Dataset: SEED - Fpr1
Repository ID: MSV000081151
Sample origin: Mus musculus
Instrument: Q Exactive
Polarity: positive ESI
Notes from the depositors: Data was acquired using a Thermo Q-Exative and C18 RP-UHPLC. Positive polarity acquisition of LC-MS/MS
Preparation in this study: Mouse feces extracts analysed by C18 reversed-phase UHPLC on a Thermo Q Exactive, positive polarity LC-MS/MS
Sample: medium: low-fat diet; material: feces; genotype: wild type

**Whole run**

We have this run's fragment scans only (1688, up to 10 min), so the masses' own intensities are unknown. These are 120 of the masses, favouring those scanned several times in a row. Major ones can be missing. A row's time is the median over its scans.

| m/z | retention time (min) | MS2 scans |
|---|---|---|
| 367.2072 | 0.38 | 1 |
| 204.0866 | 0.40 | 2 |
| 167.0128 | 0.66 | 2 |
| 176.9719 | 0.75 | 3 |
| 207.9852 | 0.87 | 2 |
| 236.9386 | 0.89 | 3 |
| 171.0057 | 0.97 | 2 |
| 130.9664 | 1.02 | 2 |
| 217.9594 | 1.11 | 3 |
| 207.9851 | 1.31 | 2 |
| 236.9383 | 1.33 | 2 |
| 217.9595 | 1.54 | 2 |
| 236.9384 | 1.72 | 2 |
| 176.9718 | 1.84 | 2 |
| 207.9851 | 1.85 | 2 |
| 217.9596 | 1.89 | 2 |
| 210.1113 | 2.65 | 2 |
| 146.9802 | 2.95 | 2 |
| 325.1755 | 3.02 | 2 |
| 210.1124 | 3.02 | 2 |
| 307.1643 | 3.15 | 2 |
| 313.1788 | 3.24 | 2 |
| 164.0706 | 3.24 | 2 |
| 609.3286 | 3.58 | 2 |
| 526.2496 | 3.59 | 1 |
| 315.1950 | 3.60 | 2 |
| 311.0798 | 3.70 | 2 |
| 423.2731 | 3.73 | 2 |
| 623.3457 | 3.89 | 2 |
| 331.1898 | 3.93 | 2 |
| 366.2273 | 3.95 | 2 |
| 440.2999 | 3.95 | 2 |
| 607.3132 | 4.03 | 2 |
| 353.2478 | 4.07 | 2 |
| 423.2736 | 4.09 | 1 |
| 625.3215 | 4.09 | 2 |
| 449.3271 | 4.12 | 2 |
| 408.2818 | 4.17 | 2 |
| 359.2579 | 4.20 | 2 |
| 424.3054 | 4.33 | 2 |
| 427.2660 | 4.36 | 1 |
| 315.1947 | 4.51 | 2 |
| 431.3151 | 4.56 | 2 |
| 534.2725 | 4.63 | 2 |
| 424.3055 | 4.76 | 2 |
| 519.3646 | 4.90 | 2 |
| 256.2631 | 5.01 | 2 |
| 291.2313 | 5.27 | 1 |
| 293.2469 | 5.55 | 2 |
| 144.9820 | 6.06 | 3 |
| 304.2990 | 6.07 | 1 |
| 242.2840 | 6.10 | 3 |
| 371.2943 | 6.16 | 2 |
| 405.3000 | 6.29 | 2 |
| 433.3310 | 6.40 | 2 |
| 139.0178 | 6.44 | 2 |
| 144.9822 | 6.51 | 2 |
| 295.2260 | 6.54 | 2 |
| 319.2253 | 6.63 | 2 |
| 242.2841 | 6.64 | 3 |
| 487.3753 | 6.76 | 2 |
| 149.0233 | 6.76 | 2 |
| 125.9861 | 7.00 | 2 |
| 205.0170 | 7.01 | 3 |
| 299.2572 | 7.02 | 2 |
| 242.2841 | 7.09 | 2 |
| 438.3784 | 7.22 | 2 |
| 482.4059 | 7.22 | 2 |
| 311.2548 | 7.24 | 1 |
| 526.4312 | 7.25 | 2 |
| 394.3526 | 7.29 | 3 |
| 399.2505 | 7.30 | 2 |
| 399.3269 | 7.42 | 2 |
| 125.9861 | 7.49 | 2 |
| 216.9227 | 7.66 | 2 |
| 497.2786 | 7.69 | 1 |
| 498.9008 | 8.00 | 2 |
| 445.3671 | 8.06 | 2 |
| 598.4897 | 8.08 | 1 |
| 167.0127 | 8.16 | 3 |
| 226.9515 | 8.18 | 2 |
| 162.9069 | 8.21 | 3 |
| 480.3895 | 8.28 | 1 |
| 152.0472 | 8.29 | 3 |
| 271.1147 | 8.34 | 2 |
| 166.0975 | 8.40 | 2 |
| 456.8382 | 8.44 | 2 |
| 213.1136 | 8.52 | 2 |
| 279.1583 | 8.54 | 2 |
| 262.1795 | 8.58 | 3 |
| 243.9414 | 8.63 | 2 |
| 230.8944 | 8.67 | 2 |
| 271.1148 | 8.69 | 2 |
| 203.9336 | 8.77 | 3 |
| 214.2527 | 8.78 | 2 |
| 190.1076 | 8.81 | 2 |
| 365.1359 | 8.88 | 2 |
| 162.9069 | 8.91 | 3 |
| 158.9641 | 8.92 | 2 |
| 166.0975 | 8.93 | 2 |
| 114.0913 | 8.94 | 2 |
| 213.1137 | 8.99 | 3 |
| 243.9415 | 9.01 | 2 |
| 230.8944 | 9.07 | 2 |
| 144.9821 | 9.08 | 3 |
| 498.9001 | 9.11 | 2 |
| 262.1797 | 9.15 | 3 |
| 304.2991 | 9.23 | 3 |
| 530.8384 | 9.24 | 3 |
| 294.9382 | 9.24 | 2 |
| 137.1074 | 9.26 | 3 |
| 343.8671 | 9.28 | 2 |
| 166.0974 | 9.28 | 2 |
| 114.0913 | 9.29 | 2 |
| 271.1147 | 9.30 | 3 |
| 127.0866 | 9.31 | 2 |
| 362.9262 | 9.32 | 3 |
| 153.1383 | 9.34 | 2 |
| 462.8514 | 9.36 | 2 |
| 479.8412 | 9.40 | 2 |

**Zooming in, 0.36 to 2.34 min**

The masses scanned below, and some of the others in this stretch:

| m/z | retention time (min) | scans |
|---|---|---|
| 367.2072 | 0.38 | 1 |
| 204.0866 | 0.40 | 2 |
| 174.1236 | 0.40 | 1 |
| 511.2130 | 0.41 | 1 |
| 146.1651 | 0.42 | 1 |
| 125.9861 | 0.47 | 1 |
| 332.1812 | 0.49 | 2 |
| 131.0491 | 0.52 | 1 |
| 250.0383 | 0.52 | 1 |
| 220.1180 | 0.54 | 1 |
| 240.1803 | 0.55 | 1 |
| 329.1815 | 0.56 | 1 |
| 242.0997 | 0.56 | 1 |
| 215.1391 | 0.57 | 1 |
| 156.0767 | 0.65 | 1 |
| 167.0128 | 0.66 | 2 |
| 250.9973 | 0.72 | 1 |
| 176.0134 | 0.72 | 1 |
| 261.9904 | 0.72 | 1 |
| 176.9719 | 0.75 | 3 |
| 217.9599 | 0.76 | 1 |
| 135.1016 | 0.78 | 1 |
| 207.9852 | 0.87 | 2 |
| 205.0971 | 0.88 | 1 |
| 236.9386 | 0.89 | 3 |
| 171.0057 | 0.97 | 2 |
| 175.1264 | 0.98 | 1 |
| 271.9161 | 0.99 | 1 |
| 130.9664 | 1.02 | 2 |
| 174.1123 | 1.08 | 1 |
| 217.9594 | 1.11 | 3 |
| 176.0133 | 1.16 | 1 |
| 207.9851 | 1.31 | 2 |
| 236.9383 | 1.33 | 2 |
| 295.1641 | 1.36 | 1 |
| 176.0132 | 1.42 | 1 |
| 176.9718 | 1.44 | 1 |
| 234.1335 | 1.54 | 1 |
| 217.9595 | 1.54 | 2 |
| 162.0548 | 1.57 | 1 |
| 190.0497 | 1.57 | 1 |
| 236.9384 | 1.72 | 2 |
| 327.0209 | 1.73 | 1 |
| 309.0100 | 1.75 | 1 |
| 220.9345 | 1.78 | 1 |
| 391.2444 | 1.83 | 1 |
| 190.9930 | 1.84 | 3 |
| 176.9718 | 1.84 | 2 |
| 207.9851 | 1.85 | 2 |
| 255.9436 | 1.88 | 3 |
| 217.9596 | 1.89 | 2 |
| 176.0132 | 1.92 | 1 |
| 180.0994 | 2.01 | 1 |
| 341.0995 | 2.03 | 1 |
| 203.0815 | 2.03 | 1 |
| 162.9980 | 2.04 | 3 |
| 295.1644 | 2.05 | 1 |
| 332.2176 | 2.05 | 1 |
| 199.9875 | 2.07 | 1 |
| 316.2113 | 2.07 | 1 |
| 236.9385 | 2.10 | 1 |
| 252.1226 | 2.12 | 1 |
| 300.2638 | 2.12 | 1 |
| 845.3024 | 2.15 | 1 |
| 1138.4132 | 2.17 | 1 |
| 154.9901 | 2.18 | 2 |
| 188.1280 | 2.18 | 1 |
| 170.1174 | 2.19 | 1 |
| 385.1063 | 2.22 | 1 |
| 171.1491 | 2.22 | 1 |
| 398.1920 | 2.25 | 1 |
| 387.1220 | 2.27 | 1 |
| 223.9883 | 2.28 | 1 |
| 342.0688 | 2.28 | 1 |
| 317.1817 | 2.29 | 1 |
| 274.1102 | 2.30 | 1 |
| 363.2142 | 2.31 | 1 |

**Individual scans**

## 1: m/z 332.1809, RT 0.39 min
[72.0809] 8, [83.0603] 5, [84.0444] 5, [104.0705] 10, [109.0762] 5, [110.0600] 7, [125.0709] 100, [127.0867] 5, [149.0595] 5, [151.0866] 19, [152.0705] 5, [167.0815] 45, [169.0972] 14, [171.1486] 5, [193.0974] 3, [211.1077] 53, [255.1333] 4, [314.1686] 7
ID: Likely formula C14H25N3O6 ([M+H]+, ion C14H26N3O6+).
Fragment ions: 72.0809 C4H10N+ | 83.0603 C4H7N2+ | 84.0444 C4H6NO+ | 104.0705 C4H10NO2+ | 109.0762 C6H9N2+ | 110.0600 C6H8NO+ | 125.0709 C6H9N2O+ | 127.0867 C6H11N2O+ | 149.0595 C9H9O2+ | 151.0866 C8H11N2O+ loss of C6H15NO5 | 152.0705 C8H10NO2+ loss of C6H16N2O4 | 167.0815 C8H11N2O2+ loss of C6H15NO4 | 169.0972 C8H13N2O2+ loss of C6H13NO4 | 171.1486 C9H19N2O+ loss of C5H7NO5 | 211.1077 C10H15N2O3+ loss of C4H11NO3 | 255.1333 C12H19N2O4+ loss of C2H7NO2

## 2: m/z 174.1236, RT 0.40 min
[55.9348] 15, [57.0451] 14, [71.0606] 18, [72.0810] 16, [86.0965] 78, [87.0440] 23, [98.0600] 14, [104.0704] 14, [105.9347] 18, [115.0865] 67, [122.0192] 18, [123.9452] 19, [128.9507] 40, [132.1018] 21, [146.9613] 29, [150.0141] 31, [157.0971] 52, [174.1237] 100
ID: Likely formula C7H15N3O2 ([M+H]+, ion C7H16N3O2+).
Fragment ions: 57.0451 C2H5N2+ loss of C5H11NO2 | 71.0606 C3H7N2+ loss of C4H9NO2 | 72.0810 C4H10N+ loss of C3H6N2O2 | 86.0965 C5H12N+ loss of C2H4N2O2 | 87.0440 C4H7O2+ loss of C3H9N3 | 98.0600 C5H8NO+ loss of C2H8N2O | 104.0704 C4H10NO2+ loss of C3H6N2 | 115.0865 C5H11N2O+ loss of C2H5NO | 132.1018 C6H14NO2+ loss of CH2N2 | 157.0971 C7H13N2O2+ loss of NH3 | 174.1237 C7H16N3O2+ precursor

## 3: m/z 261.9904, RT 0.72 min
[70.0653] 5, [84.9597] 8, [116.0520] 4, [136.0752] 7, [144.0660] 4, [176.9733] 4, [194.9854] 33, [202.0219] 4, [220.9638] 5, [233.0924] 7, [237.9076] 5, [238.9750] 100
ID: Reads as inorganic or metal-containing ion.

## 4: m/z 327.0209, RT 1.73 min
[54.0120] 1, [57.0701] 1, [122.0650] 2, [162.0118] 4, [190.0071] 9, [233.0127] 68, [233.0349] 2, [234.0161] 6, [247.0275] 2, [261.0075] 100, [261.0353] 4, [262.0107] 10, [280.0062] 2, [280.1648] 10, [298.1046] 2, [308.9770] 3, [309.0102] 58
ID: [M+H]+ of C11H10N4O4S2; best candidate, uncertain: Hirudonucleodisulfide b, CSc1c(C(O)CO)sc2nc3[nH]c(=O)[nH]c(=O)c3nc12. Class: Pteridines and derivatives.
Ranked candidates for C11H10N4O4S2 [M+H]+: Hirudonucleodisulfide b, CSc1c(C(O)CO)sc2nc3[nH]c(=O)[nH]c(=O)c3nc12 (0.69) | something else (0.31)
Fragment ions: 233.0127 C9H5N4O2S+ loss of C2H6O2S | 309.0102 C11H9N4O3S2+ loss of H2O

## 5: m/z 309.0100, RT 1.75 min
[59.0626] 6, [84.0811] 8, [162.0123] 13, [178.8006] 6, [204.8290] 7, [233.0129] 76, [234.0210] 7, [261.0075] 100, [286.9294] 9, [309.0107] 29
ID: Appears at about the same time as scan 4, and together they fit one molecule, C11H10N4O4S2, as [M+H]+ there and [M+H-H2O]+ here. The ion is then C11H9N4O3S2+.
Fragment ions: 162.0123 C7H4N3S+ loss of C4H5NO3S | 233.0129 C9H5N4O2S+ loss of C2H4OS | 309.0107 C11H9N4O3S2+ precursor

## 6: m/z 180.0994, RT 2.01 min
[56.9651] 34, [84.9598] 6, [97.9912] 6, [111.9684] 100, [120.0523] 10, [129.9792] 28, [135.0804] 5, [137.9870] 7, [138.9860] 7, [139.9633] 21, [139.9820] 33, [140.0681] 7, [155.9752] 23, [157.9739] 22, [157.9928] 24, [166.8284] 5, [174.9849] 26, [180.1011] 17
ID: Ion formula C8H15NNaO2+; adduct and structure open. This ion alone may not settle the call. Some main peaks are unassigned, so the spectrum may be mixed.

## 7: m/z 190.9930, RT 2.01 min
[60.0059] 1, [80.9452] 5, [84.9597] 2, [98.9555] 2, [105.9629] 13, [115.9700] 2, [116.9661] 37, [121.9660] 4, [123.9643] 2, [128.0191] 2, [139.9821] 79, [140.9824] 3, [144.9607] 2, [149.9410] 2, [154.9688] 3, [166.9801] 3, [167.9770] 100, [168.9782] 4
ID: Reads as inorganic or metal-containing ion.

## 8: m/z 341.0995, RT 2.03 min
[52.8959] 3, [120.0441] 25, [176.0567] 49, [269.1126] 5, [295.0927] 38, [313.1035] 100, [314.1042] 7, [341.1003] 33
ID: [M+H]+ of C15H12N6O4; best candidate, uncertain: Nc1nc2ncc(CN(C=O)c3ccc(C(=O)O)cc3)nc2c(=O)[nH]1.
Ranked candidates for C15H12N6O4 [M+H]+: Nc1nc2ncc(CN(C=O)c3ccc(C(=O)O)cc3)nc2c(=O)[nH]1 (0.55) | Nc1nc2ncc(CNc3ccc(C(=O)C(=O)O)cc3)nc2c(=O)[nH]1 (0.05) | something else (0.40)
Fragment ions: 120.0441 C7H6NO+ | 176.0567 C7H6N5O+ loss of C8H7NO3 | 295.0927 C14H11N6O2+ loss of CH2O2 | 313.1035 C14H13N6O3+ loss of CO | 341.1003 C15H13N6O4+ precursor

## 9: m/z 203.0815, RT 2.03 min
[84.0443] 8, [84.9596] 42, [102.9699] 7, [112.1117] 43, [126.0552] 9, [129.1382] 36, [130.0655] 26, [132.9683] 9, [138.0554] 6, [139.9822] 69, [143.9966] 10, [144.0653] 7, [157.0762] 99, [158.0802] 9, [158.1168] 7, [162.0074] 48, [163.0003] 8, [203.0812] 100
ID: Tentative composition C11H11N2O2+. Some main peaks are unassigned, so the spectrum may be mixed.

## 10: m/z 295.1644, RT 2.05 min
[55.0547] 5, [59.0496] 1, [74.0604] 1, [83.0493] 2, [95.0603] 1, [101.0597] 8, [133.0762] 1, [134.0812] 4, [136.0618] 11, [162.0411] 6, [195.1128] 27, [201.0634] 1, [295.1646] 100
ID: Tentative composition C15H23N2O4+. A better scan would help confirm this.
Ranked candidates for C15H22N2O4 [M+H]+: H-Tyr-Ile-OH, CCC(C)C(NC(=O)C(N)Cc1ccc(O)cc1)C(=O)O (0.07) | H-Tyr-Leu-OH, CC(C)CC(NC(=O)C(N)Cc1ccc(O)cc1)C(=O)O (0.06) | something else (0.87)
Fragment ions: 55.0547 C4H7+ | 83.0493 C5H7O+ | 95.0603 C5H7N2+ | 101.0597 C5H9O2+ loss of C10H14N2O2 | 134.0812 C5H12NO3+ loss of C10H11NO | 195.1128 C10H15N2O2+ loss of C5H8O2 | 295.1646 C15H23N2O4+ precursor

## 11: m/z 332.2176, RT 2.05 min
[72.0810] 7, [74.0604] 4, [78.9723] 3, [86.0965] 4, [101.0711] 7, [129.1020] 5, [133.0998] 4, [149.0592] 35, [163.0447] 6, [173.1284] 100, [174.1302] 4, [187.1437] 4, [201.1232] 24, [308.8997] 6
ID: Likely formula C15H29N3O5 ([M+H]+, ion C15H30N3O5+).
Ranked candidates for C15H29N3O5 [M+H]+: Thr-Val-Leu, CC(C)CC(NC(=O)C(NC(=O)C(N)C(C)O)C(C)C)C(=O)O (0.21) | Thr-Val-Ile, CCC(C)C(NC(=O)C(NC(=O)C(N)C(C)O)C(C)C)C(=O)O (0.09) | something else (0.70)
Fragment ions: 72.0810 C4H10N+ | 74.0604 C3H8NO+ | 101.0711 C4H9N2O+ | 129.1020 C6H13N2O+ | 149.0592 C9H9O2+ | 173.1284 C8H17N2O2+ loss of C7H13NO3 | 201.1232 C9H17N2O3+ loss of C6H13NO2

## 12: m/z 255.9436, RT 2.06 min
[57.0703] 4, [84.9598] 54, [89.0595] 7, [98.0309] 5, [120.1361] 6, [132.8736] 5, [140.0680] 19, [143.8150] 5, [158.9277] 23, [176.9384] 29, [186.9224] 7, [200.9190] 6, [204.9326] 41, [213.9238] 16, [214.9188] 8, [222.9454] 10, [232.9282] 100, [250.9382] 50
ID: Reads as inorganic or metal-containing ion.

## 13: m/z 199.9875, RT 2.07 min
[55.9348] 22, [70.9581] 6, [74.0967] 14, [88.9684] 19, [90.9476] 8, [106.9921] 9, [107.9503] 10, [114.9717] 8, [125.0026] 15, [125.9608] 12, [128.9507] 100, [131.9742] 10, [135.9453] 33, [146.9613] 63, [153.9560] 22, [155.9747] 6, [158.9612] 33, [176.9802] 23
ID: Reads as inorganic or metal-containing ion.

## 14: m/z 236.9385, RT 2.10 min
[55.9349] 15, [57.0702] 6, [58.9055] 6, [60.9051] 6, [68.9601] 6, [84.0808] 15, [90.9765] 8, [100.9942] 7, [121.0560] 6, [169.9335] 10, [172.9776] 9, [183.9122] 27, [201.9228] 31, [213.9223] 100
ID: Reads as inorganic or metal-containing ion.

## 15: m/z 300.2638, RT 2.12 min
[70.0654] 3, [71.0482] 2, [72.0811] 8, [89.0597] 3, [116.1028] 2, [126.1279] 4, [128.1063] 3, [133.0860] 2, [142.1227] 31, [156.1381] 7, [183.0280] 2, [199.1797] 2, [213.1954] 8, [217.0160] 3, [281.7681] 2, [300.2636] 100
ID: Tentative formulas, best first: C16H34N3O2+ 0.54. If right, neutral C16H33N3O2, [M+H]+. Assuming C16H34N3O2+: assigned ions: 213.1954 C12H25N2O+, 199.1797 C11H23N2O+, 156.1381 C9H18NO+, 142.1227 C8H16NO+, 128.1063 C7H14NO+, 126.1279 C8H16N+, 72.0811 C4H10N+, 71.0482 C4H7O+, 70.0654 C4H8N+. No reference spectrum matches.

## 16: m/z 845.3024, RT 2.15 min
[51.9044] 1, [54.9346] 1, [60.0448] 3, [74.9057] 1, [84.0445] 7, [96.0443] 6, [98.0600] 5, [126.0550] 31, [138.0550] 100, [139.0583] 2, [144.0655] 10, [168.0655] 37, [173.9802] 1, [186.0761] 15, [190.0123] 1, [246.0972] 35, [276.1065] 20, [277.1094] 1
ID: Tentative composition C33H53N2O23+. Class: Organooxygen compounds.
Fragment ions: 84.0445 C4H6NO+ | 96.0443 C5H6NO+ | 98.0600 C5H8NO+ | 126.0550 C6H8NO2+ | 138.0550 C7H8NO2+ | 144.0655 C6H10NO3+ | 168.0655 C8H10NO3+ | 186.0761 C8H12NO4+ | 246.0972 C10H16NO6+ | 276.1065 C11H18NO7+

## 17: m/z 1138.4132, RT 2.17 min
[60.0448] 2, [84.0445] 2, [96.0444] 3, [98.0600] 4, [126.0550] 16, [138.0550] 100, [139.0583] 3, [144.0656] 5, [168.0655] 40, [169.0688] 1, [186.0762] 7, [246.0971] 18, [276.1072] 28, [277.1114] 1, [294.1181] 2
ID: By mass alone: 168.0655 C8H10NO3+, 138.0550 C7H8NO2+, 126.0550 C6H8NO2+. No formula scored well. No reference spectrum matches.

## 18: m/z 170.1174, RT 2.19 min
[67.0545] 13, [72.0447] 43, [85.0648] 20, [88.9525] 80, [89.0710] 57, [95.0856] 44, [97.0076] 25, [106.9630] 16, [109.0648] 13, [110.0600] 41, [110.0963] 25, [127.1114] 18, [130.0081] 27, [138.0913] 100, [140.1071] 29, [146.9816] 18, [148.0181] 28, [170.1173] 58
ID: Tentative composition C9H16NO2+.
Fragment ions: 67.0545 C5H7+ loss of C4H9NO2 | 72.0447 C3H6NO+ loss of C6H10O | 85.0648 C5H9O+ loss of C4H7NO | 95.0856 C7H11+ loss of C2H5NO2 | 109.0648 C7H9O+ loss of C2H7NO | 110.0600 C6H8NO+ loss of C3H8O | 110.0963 C7H12N+ loss of C2H4O2 | 127.1114 C8H15O+ loss of HNCO | 138.0913 C8H12NO+ loss of CH4O | 140.1071 C8H14NO+ loss of CH2O | 170.1173 C9H16NO2+ precursor

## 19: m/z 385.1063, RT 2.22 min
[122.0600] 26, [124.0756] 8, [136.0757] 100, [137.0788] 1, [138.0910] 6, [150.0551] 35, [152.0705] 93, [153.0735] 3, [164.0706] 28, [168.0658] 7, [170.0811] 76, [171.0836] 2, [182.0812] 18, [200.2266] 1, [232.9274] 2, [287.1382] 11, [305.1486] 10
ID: Tentative formulas, best first: C16H21N2O7S+ 0.85. If right, neutral C16H20N2O7S, [M+H]+. Assuming C16H21N2O7S+: peaks explained: 305.1486 C16H21N2O4+, 287.1382 C16H19N2O3+, 182.0812 C9H12NO3+, 170.0811 C8H12NO3+, 168.0658 C8H10NO3+, 164.0706 C9H10NO2+, 152.0705 C8H10NO2+, 150.0551 C8H8NO2+, 138.0910 C8H12NO+, 136.0757 C8H10NO+, 124.0756 C7H10NO+, 122.0600 C7H8NO+. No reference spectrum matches.

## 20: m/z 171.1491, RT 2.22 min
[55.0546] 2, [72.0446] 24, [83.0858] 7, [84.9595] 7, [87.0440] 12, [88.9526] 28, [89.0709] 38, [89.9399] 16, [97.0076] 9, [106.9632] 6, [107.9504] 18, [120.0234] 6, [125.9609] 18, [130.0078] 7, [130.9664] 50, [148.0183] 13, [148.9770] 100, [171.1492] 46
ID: Tentative composition C9H19N2O+. Some main peaks are unassigned, so the spectrum may be mixed.

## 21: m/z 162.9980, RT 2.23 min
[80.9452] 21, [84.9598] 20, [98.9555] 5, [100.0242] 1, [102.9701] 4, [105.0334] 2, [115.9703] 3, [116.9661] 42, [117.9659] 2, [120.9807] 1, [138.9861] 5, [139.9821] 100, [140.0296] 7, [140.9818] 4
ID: Reads as inorganic or metal-containing ion.

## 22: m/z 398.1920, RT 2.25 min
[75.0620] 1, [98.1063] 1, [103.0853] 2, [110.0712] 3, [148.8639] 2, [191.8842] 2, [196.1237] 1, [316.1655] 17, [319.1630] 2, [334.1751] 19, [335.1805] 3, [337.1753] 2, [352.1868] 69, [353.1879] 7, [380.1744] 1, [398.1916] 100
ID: Tentative composition C18H28N3O7+. A better scan would help confirm this.
Fragment ions: 110.0712 C5H8N3+ | 316.1655 C17H22N3O3+ | 334.1751 C17H24N3O4+ loss of CH2O2 + H2O | 352.1868 C17H26N3O5+ loss of CH2O2 | 398.1916 C18H28N3O7+ precursor

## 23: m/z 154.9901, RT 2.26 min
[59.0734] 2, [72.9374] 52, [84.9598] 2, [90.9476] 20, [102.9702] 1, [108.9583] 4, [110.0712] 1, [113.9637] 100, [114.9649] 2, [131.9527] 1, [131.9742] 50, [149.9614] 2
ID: Reads as inorganic or metal-containing ion.

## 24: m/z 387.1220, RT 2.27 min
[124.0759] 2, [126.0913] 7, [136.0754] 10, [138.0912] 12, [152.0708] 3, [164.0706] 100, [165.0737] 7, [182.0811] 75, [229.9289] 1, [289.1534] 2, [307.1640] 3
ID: Tentative formulas, best first: C16H23N2O7S+ 0.75. If right, neutral C16H22N2O7S, [M+H]+. Assuming C16H23N2O7S+: peaks explained: 182.0811 C9H12NO3+, 164.0706 C9H10NO2+, 138.0912 C8H12NO+, 136.0754 C8H10NO+, 126.0913 C7H12NO+. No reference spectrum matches.

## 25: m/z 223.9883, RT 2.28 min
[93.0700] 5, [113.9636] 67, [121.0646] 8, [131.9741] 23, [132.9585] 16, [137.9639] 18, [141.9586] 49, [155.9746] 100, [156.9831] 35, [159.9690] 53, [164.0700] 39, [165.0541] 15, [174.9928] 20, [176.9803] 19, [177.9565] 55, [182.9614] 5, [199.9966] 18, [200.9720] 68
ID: Reads as inorganic or metal-containing ion.

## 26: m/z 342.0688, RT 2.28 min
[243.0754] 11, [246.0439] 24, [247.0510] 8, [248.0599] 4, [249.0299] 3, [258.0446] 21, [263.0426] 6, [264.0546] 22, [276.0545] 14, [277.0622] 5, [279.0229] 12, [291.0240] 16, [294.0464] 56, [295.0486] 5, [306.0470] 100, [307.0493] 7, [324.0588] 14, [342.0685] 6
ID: Precursor loses H2O to 324.0588, 2 H2O to 306.0470. No formula scored well. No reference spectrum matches.

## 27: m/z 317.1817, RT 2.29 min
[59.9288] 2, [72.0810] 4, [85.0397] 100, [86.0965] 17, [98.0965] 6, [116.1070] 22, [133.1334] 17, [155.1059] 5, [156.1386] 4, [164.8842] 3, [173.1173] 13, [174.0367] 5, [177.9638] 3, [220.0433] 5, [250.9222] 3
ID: Tentative formulas, best first: C13H25N4O5+ 0.66. If right, neutral C13H24N4O5, [M+H]+. Assuming C13H25N4O5+: fragment formulas: 173.1173 C9H17O3+, 156.1386 C9H18NO+, 155.1059 C9H15O2+, 133.1334 C6H17N2O+, 116.1070 C6H14NO+, 98.0965 C6H12N+, 86.0965 C5H12N+, 85.0397 C3H5N2O+, 72.0810 C4H10N+. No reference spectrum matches.

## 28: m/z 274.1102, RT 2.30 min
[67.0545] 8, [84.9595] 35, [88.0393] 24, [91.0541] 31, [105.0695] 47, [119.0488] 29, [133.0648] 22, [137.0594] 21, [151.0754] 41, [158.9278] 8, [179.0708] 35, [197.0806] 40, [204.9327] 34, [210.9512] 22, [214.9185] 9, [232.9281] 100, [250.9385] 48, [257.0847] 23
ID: Precursor loses NH3 to 257.0847. By mass alone: 105.0695 C8H9+, 91.0541 C7H7+, 88.0393 C3H6NO2+, 67.0545 C5H7+. Often a marker: 91.0541 (benzyl or tropylium); isomers are possible. No formula scored well. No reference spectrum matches.

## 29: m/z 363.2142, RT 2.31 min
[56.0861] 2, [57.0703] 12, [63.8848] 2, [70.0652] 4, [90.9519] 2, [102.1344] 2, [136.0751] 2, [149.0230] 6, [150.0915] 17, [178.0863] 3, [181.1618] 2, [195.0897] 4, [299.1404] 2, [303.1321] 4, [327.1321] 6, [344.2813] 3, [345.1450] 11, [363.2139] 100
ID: By mass alone: 150.0915 C9H12NO+, 70.0652 C4H8N+, 57.0703 C4H9+. Often a marker: 70.0652 (proline immonium); isomers are possible. No formula scored well. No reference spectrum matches.

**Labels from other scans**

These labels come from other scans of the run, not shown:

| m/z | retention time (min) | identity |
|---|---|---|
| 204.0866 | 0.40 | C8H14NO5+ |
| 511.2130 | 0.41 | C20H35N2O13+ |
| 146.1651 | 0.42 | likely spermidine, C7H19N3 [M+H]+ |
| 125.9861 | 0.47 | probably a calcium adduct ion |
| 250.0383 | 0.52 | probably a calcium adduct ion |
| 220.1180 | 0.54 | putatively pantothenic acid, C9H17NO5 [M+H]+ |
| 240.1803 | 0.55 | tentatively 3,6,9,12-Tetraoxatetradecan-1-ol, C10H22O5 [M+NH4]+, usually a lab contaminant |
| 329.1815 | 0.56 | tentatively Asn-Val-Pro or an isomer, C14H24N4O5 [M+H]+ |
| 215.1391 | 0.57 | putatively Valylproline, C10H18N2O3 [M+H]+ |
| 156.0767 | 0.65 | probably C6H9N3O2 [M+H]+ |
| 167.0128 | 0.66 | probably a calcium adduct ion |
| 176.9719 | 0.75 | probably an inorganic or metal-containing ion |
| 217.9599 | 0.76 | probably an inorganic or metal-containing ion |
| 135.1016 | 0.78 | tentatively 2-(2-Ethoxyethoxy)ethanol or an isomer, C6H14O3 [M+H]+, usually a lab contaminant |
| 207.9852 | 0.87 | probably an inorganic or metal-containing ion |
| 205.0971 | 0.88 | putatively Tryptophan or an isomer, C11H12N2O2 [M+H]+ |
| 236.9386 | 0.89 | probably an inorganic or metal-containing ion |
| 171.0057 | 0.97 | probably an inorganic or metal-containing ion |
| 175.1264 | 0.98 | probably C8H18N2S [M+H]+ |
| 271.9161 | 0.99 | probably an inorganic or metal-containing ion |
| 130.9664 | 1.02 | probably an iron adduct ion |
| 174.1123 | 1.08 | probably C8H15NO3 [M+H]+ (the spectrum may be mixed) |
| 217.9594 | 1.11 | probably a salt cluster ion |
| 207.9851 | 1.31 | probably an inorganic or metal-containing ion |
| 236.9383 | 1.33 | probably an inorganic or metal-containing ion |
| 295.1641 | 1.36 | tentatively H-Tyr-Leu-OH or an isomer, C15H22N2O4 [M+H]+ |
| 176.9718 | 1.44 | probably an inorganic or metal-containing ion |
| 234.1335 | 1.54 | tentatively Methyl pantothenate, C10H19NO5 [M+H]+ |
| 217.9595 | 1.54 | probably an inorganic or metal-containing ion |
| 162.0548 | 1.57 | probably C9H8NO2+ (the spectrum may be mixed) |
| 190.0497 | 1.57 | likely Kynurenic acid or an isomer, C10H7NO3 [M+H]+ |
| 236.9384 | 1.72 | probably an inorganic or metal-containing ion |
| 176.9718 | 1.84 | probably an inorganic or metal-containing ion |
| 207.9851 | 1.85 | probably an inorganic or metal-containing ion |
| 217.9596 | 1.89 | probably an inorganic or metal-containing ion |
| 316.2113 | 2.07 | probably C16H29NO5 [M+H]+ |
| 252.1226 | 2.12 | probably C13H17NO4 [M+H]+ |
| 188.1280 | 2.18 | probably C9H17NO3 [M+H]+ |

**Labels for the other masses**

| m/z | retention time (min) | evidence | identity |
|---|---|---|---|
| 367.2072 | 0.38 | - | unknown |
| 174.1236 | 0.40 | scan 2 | probably C7H15N3O2 [M+H]+ |
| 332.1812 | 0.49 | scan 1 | probably C14H25N3O6 [M+H]+ |
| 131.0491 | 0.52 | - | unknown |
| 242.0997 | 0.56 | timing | probably [M+Na]+ of the molecule that gives 220.1180 (putatively pantothenic acid) |
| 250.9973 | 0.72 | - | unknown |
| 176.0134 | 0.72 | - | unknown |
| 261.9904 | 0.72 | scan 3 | probably an inorganic or metal-containing ion |
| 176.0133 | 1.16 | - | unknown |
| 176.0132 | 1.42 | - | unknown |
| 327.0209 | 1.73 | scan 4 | tentatively Hirudonucleodisulfide b, C11H10N4O4S2 [M+H]+ |
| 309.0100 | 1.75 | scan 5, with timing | probably [M+H-H2O]+ of the molecule that gives 327.0209 (tentatively Hirudonucleodisulfide b) |
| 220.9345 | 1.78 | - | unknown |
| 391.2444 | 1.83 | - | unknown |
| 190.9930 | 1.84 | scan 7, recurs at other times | probably an inorganic or metal-containing ion (perhaps background, or a peak's tail) |
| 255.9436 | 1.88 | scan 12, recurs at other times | probably an inorganic or metal-containing ion (perhaps background, or a peak's tail) |
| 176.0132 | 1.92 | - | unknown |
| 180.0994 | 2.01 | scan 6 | probably C8H15NNaO2+ (the spectrum may be mixed) |
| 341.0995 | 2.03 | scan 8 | tentatively Nc1nc2ncc(CN(C=O)c3ccc(C(=O)O)cc3)nc2c(=O)[nH]1, C15H12N6O4 [M+H]+ |
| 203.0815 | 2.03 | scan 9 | tentatively C11H11N2O2+ (the spectrum may be mixed) |
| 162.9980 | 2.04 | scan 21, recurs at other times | probably an inorganic or metal-containing ion (perhaps background, or a peak's tail) |
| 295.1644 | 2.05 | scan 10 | tentatively C15H23N2O4+ |
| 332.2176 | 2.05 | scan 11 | probably C15H29N3O5 [M+H]+ |
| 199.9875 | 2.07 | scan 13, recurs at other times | probably an inorganic or metal-containing ion (perhaps background, or a peak's tail) |
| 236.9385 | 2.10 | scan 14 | probably an inorganic or metal-containing ion |
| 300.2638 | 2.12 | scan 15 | unknown |
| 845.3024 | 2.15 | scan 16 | tentatively C33H53N2O23+ |
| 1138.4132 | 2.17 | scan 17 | unknown |
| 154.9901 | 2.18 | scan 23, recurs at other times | probably an inorganic or metal-containing ion (perhaps background, or a peak's tail) |
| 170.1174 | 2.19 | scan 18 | tentatively C9H16NO2+ |
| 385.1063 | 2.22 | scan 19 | unknown |
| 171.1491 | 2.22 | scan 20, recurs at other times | tentatively C9H19N2O+ (the spectrum may be mixed) (perhaps background, or a peak's tail) |
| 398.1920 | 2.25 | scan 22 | tentatively C18H28N3O7+ |
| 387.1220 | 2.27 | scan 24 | unknown |
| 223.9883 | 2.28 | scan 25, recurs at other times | probably an inorganic or metal-containing ion (perhaps background, or a peak's tail) |
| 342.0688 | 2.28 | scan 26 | unknown |
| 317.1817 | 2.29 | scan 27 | unknown |
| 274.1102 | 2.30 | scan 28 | unknown |
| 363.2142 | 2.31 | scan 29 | unknown |

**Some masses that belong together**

- At 0.54 min, 2 masses probably come from one molecule, putatively pantothenic acid (C9H17NO5): 220.1180 [M+H]+ and 242.0997 [M+Na]+.
- At 1.73 min, 2 masses probably come from one molecule, tentatively Hirudonucleodisulfide b (C11H10N4O4S2): 327.0209 [M+H]+ and 309.0100 [M+H-H2O]+.